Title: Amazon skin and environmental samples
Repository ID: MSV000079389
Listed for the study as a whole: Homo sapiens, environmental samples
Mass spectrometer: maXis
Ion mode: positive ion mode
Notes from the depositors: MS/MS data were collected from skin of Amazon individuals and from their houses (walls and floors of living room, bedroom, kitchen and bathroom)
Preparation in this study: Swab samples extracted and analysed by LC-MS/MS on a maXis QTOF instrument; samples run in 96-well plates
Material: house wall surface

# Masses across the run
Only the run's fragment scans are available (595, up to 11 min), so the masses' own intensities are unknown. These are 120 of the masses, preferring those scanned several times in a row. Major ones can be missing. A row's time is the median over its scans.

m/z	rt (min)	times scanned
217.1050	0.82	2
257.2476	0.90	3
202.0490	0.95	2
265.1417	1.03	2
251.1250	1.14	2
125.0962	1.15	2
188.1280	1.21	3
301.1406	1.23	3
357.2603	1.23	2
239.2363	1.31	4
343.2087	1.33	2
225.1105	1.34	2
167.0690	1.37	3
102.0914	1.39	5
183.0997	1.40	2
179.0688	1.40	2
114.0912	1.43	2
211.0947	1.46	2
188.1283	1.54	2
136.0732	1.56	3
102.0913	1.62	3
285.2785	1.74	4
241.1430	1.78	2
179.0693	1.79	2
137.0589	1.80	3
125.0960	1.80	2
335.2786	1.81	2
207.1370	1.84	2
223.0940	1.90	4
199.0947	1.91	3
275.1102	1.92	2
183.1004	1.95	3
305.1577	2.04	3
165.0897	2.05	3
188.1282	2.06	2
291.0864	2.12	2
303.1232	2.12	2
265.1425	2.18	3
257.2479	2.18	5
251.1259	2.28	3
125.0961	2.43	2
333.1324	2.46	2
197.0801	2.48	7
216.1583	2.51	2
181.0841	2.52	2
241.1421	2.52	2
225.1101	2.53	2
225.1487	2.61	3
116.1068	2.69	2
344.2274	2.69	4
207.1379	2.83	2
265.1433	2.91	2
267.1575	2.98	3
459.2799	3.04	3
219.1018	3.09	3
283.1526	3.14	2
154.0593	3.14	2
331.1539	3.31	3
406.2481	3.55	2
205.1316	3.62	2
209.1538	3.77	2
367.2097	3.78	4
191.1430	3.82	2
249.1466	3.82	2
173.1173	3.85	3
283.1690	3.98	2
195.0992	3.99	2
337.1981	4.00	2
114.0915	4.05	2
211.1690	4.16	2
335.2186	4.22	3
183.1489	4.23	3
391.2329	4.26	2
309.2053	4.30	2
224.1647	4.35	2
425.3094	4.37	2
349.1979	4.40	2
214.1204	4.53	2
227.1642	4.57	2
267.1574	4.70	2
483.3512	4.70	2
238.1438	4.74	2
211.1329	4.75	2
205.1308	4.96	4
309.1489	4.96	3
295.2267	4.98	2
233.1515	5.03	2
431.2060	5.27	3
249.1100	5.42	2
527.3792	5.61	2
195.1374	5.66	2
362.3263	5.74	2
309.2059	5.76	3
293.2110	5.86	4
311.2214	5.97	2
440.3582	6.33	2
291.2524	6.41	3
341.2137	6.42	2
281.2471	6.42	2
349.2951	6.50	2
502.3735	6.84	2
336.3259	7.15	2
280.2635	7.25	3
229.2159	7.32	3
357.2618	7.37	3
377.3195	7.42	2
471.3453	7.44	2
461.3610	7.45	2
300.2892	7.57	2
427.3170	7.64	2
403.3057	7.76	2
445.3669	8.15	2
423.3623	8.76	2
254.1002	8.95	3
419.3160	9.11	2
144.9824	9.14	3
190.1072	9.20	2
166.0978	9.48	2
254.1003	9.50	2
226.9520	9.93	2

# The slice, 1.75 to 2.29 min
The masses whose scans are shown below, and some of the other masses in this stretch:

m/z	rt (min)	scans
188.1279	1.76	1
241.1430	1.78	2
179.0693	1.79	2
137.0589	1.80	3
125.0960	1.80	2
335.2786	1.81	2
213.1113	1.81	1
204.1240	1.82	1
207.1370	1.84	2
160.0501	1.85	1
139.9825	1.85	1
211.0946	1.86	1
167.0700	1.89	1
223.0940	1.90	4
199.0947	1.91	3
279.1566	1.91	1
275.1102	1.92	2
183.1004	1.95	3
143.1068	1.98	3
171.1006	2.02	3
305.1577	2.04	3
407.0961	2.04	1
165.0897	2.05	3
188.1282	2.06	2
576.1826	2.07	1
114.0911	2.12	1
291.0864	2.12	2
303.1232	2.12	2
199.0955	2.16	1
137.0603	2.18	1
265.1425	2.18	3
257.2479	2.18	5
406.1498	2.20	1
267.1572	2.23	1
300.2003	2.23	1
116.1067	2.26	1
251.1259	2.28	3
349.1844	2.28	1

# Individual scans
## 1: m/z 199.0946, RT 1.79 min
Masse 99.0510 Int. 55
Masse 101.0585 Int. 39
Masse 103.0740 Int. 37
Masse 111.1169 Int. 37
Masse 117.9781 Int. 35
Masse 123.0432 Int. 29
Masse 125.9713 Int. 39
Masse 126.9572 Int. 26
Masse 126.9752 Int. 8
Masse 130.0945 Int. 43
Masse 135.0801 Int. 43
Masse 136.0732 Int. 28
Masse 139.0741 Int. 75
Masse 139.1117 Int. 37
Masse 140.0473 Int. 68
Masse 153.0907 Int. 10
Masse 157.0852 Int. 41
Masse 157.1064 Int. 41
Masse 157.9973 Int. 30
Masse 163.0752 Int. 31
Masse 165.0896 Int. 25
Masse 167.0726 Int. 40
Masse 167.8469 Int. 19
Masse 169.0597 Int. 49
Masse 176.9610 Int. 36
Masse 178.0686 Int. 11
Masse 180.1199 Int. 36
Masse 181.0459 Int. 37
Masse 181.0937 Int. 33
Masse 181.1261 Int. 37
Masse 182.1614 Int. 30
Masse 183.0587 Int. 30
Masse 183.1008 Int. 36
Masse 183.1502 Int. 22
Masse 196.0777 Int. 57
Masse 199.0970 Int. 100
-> Losses from the precursor: C2H4O2 to 139.0741. By mass alone: 111.1169 C8H15+. No formula scored well. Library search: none.

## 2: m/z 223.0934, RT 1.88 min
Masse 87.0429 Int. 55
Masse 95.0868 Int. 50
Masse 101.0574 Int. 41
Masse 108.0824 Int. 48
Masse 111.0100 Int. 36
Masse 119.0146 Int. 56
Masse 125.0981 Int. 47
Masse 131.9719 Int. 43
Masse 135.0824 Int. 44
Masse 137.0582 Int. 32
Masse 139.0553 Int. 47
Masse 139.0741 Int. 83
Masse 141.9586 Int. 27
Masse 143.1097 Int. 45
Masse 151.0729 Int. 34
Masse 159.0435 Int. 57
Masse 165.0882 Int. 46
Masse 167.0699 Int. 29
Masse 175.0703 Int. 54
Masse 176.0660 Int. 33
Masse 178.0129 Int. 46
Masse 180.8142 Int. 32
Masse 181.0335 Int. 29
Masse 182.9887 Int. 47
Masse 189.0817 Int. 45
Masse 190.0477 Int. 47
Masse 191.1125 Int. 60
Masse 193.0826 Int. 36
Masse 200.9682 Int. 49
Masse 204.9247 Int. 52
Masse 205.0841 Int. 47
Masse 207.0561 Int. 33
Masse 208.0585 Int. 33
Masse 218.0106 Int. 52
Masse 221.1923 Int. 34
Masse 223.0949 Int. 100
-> Tentative composition C10H16NaO4+. This scan alone may not settle the call. Some main peaks are unassigned, so the spectrum may be mixed.

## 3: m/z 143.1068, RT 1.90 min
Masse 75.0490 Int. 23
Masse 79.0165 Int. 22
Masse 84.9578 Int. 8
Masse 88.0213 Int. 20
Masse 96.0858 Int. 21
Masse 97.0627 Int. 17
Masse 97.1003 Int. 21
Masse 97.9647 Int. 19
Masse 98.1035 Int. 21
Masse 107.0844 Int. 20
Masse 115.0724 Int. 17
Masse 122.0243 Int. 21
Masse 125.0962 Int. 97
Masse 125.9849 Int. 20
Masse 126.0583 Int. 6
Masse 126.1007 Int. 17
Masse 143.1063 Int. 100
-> Ion C8H15O2+, likely [M+H]+ of C8H14O2; structure open.

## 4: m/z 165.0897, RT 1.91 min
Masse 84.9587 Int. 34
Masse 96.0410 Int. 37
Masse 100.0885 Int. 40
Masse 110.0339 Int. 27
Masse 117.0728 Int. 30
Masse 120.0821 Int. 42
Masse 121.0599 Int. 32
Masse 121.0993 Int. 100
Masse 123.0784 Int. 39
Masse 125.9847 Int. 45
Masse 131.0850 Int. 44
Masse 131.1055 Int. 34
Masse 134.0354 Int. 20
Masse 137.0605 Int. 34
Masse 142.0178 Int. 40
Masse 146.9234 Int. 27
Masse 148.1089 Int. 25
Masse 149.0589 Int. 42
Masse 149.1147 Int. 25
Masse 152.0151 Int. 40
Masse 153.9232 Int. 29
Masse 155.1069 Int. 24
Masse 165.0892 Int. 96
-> Losses from the precursor: C2H2O to 123.0784, CO2 to 121.0993. By mass alone: 131.0850 C10H11+, 110.0339 C4H4N3O+. No formula scored well. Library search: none.

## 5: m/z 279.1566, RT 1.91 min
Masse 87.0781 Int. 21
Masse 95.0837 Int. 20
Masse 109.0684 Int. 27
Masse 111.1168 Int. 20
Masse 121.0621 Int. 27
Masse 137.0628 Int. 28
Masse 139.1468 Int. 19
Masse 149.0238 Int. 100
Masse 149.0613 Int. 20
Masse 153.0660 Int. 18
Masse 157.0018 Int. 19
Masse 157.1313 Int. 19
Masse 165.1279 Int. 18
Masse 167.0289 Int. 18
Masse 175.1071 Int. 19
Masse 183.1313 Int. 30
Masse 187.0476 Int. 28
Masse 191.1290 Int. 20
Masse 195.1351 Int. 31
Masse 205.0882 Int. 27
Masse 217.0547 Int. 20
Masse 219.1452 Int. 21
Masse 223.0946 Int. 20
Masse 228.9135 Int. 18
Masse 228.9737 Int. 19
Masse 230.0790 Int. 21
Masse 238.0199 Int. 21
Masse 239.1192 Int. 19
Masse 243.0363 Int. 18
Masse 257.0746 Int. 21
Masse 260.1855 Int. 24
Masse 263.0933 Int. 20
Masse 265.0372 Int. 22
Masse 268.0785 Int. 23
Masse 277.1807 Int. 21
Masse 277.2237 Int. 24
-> Tentative composition C14H24NaO4+. Some main peaks are unassigned, so the spectrum may be mixed.

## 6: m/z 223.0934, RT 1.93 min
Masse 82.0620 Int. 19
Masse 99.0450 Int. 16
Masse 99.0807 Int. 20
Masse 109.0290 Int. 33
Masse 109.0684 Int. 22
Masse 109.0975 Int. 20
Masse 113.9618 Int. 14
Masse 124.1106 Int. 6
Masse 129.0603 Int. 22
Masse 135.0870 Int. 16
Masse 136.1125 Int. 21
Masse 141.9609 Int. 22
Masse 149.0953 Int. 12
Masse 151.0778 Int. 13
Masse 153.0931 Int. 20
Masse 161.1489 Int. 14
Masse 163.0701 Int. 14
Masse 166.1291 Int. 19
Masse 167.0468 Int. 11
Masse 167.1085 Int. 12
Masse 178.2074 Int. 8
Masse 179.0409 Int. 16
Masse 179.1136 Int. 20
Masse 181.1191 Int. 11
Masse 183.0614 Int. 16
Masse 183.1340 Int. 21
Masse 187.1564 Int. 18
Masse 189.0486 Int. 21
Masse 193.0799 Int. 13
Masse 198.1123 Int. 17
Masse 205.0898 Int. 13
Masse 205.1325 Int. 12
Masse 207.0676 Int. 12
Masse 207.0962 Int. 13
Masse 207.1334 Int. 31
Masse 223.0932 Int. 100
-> Tentative composition C10H16NaO4+. This scan alone may not settle the call. Some main peaks are unassigned, so the spectrum may be mixed.

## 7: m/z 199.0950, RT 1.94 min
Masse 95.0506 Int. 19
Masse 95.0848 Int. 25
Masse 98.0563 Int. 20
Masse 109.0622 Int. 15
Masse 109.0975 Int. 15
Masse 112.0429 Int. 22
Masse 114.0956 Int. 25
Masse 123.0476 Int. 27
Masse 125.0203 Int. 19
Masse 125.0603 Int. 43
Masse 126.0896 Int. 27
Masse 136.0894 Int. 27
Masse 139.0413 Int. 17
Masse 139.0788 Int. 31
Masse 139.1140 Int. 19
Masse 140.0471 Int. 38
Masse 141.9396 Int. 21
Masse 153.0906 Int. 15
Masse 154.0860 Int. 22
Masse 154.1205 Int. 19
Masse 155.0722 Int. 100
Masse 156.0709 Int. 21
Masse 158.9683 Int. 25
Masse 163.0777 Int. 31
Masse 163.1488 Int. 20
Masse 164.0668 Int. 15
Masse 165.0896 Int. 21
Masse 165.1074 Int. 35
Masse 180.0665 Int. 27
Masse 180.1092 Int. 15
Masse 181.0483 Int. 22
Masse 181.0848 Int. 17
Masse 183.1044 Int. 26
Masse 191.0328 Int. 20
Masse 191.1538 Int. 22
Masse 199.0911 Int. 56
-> Losses from the precursor: H2O to 181.0848, H2S to 165.1074. By mass alone: 125.0603 C7H9O2+, 95.0848 C7H11+. No formula scored well. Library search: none.

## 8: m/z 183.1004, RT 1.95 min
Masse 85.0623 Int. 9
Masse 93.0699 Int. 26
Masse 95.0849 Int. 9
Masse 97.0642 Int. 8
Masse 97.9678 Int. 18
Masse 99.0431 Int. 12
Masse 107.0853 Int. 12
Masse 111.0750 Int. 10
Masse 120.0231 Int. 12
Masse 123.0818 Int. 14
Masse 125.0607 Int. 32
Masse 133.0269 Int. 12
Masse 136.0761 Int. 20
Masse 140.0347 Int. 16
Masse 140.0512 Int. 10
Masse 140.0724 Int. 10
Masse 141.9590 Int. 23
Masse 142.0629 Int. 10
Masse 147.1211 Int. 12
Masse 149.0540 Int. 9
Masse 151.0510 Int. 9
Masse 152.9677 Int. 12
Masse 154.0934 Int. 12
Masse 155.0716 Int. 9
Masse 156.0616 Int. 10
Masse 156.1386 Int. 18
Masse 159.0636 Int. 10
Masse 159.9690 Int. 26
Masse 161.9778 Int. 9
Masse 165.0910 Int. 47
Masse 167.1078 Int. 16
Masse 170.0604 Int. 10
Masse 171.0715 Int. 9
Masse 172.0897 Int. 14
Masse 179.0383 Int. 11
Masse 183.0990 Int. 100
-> Tentative composition C8H16NaO3+. This scan alone may not settle the call.

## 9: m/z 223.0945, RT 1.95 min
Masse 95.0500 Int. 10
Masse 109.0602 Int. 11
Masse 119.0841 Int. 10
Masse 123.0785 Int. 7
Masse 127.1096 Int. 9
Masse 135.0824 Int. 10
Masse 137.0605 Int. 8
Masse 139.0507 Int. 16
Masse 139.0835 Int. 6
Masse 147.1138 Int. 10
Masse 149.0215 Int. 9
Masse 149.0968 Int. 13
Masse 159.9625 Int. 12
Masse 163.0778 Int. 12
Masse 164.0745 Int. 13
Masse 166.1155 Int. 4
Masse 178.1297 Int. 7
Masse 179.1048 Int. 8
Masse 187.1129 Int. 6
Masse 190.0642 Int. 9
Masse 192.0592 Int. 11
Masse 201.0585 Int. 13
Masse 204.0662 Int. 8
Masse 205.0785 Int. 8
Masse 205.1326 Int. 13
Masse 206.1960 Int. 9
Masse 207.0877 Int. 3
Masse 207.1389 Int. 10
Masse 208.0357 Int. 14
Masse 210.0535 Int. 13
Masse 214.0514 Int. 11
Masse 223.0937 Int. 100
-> Tentative composition C10H16NaO4+.

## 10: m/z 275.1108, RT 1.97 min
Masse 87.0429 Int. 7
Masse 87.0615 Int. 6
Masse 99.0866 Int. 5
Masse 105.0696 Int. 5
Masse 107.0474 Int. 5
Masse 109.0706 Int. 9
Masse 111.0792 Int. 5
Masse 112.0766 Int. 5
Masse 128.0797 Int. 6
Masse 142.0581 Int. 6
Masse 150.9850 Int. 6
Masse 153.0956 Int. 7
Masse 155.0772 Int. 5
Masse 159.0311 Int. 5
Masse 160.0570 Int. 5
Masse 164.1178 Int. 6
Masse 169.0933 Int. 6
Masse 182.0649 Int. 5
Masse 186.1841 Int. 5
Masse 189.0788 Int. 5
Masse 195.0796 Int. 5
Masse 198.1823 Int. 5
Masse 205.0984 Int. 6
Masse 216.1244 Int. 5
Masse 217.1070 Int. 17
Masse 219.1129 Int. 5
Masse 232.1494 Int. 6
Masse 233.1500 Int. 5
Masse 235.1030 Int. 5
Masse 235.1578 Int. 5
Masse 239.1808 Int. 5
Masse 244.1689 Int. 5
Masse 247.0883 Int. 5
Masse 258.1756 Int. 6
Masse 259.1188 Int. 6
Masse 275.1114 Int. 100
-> By mass alone: 164.1178 C9H14N3+, 112.0766 C6H10NO+, 105.0696 C8H9+. No formula scored well. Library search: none.

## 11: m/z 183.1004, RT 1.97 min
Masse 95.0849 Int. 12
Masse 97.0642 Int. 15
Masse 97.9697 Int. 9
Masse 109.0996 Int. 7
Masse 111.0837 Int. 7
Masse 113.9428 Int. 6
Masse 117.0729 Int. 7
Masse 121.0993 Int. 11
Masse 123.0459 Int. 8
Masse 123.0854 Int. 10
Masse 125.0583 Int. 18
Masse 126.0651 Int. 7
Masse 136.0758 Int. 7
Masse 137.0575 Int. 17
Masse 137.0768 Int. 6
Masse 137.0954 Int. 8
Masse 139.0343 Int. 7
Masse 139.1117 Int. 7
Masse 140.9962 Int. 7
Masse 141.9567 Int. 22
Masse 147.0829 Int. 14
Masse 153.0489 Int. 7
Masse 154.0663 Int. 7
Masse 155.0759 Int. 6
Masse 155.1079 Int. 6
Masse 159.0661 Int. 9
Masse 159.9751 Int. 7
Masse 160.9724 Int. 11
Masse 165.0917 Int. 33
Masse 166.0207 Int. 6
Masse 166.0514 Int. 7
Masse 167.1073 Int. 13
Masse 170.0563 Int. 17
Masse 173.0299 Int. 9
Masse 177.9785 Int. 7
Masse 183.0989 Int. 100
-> Losses from the precursor: CH2O2 to 137.0954, C2H6O to 137.0575, C2H2O3 to 109.0996. By mass alone: 95.0849 C7H11+. No formula scored well. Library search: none.

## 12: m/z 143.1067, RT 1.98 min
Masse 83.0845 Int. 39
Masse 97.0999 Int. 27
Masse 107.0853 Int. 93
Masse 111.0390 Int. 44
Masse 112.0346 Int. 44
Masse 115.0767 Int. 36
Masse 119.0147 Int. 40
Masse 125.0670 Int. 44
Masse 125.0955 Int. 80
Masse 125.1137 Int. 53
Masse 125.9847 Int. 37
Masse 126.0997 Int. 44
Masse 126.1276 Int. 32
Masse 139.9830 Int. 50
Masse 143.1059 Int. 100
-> Ion C8H15O2+, likely [M+H]+ of C8H14O2; structure open.

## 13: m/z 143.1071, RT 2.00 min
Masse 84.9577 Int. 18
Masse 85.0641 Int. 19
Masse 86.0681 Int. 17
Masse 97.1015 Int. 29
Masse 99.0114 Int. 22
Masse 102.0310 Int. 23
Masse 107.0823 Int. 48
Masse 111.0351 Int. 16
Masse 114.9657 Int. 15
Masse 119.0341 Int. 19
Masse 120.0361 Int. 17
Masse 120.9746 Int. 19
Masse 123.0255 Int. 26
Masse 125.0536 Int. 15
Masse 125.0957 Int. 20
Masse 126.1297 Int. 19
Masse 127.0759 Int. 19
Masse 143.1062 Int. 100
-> Ion formula C8H15O2+; adduct and structure open.

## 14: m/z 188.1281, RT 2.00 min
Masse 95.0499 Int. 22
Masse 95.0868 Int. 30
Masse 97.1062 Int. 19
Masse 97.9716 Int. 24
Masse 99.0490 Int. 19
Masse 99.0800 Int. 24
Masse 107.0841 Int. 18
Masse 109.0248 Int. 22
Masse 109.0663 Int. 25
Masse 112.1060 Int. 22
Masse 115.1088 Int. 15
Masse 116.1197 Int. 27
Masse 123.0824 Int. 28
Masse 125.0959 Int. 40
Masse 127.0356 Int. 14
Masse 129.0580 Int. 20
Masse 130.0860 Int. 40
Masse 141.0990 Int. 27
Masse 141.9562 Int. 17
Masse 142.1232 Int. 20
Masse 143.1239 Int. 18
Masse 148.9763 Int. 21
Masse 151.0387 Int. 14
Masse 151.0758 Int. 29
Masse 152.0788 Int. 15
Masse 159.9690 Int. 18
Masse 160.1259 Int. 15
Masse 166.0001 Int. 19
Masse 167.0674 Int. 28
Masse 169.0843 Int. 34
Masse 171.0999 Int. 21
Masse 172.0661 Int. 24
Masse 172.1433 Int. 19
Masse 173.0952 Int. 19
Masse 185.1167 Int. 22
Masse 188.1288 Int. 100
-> Ion formula C9H18NO3+; adduct and structure open. Some main peaks are unassigned, so the spectrum may be mixed.

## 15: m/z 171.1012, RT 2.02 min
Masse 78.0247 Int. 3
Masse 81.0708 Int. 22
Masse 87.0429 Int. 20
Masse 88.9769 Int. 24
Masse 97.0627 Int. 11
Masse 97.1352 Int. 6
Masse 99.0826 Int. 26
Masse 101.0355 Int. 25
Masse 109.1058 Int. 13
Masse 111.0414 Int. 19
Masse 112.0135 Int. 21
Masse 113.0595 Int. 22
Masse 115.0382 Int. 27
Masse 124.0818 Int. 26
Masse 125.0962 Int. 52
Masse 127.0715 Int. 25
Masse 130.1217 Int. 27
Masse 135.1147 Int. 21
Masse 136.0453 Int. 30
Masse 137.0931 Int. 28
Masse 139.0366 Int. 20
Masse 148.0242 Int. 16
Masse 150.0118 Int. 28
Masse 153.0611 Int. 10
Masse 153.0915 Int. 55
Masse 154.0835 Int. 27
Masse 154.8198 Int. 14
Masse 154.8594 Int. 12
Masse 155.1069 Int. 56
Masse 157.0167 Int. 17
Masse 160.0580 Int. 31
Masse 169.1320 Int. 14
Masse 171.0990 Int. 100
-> Losses from the precursor: H2O to 153.0915, CH2O2 to 125.0962, C4H8 to 115.0382. By mass alone: 115.0382 C5H7O3+, 81.0708 C6H9+. No formula scored well. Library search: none.

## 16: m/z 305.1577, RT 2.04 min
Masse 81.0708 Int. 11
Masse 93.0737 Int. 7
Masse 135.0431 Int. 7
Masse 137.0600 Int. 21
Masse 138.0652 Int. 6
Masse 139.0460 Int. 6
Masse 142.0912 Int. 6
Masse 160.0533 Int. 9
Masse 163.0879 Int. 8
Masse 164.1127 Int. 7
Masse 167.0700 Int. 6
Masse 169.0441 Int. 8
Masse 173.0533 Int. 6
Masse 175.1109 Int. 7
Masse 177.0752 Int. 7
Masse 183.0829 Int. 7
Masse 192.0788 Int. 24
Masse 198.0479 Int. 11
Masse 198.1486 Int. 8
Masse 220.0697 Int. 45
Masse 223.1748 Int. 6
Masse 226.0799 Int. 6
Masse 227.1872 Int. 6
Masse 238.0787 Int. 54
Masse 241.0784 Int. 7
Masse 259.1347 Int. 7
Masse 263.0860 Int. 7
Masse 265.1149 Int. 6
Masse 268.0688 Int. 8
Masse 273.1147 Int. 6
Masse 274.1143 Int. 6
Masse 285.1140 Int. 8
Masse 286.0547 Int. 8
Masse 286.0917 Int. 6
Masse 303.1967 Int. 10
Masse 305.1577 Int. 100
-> Losses from the precursor: CH5N to 274.1143. By mass alone: 81.0708 C6H9+. No formula scored well. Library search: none.

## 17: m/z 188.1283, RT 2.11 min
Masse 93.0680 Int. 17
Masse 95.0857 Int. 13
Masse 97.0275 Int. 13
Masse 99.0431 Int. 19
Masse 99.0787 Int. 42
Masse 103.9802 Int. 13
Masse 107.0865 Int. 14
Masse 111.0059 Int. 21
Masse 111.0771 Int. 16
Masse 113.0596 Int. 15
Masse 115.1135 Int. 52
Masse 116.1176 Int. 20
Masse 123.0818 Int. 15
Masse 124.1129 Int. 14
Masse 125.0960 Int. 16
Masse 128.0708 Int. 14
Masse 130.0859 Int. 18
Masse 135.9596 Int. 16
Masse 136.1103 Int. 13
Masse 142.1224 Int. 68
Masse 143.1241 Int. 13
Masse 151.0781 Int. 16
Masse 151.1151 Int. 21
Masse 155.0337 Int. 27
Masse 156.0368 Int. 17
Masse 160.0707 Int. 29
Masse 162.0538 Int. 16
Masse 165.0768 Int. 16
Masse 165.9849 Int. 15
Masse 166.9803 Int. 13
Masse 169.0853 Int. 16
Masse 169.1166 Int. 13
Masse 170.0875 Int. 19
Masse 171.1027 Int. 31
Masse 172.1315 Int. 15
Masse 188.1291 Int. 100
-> Ion C9H18NO3+, likely [M+H]+ of C9H17NO3; structure open. Some main peaks are unassigned, so the spectrum may be mixed.

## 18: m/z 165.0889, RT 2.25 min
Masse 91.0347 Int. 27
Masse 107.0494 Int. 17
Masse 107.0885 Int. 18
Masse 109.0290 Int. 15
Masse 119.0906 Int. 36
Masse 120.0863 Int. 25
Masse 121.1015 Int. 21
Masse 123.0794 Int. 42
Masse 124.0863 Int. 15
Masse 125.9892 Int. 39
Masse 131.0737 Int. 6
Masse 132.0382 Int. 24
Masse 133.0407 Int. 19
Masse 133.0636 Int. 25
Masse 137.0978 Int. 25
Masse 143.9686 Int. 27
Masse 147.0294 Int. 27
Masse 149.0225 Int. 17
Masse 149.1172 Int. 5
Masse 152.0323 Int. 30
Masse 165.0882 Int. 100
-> Tentative composition C8H14NaO2+. This scan alone may not settle the call. Some main peaks are unassigned, so the spectrum may be mixed.

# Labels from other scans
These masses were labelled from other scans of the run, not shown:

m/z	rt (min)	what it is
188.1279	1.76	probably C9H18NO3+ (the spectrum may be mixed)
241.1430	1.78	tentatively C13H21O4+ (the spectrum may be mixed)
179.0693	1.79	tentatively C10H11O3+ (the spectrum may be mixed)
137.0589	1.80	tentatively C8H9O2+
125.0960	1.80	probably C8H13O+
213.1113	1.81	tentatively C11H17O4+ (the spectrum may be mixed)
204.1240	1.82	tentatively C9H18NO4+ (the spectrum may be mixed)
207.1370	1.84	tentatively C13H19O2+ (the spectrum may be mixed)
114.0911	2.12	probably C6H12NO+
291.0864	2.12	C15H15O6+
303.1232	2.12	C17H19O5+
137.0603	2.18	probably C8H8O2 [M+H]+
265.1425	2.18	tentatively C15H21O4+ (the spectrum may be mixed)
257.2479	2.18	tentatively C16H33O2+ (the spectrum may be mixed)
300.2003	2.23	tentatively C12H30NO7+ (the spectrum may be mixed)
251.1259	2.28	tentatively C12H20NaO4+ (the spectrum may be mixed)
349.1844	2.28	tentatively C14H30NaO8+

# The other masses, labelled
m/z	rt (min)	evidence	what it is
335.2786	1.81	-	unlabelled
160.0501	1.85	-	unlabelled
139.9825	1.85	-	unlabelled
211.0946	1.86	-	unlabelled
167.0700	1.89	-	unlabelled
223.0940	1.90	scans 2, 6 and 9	tentatively C10H16NaO4+ (the spectrum may be mixed)
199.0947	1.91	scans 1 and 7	unlabelled
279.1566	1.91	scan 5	tentatively C14H24NaO4+ (the spectrum may be mixed)
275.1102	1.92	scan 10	unlabelled
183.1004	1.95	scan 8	tentatively C8H16NaO3+
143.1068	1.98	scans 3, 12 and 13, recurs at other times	probably C8H14O2 [M+H]+ (perhaps background, or a peak's tail)
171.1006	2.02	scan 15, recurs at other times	unlabelled (perhaps background, or a peak's tail)
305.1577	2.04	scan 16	unlabelled
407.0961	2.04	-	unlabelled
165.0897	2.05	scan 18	tentatively C8H14NaO2+ (the spectrum may be mixed)
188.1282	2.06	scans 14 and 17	probably C9H17NO3 [M+H]+ (the spectrum may be mixed)
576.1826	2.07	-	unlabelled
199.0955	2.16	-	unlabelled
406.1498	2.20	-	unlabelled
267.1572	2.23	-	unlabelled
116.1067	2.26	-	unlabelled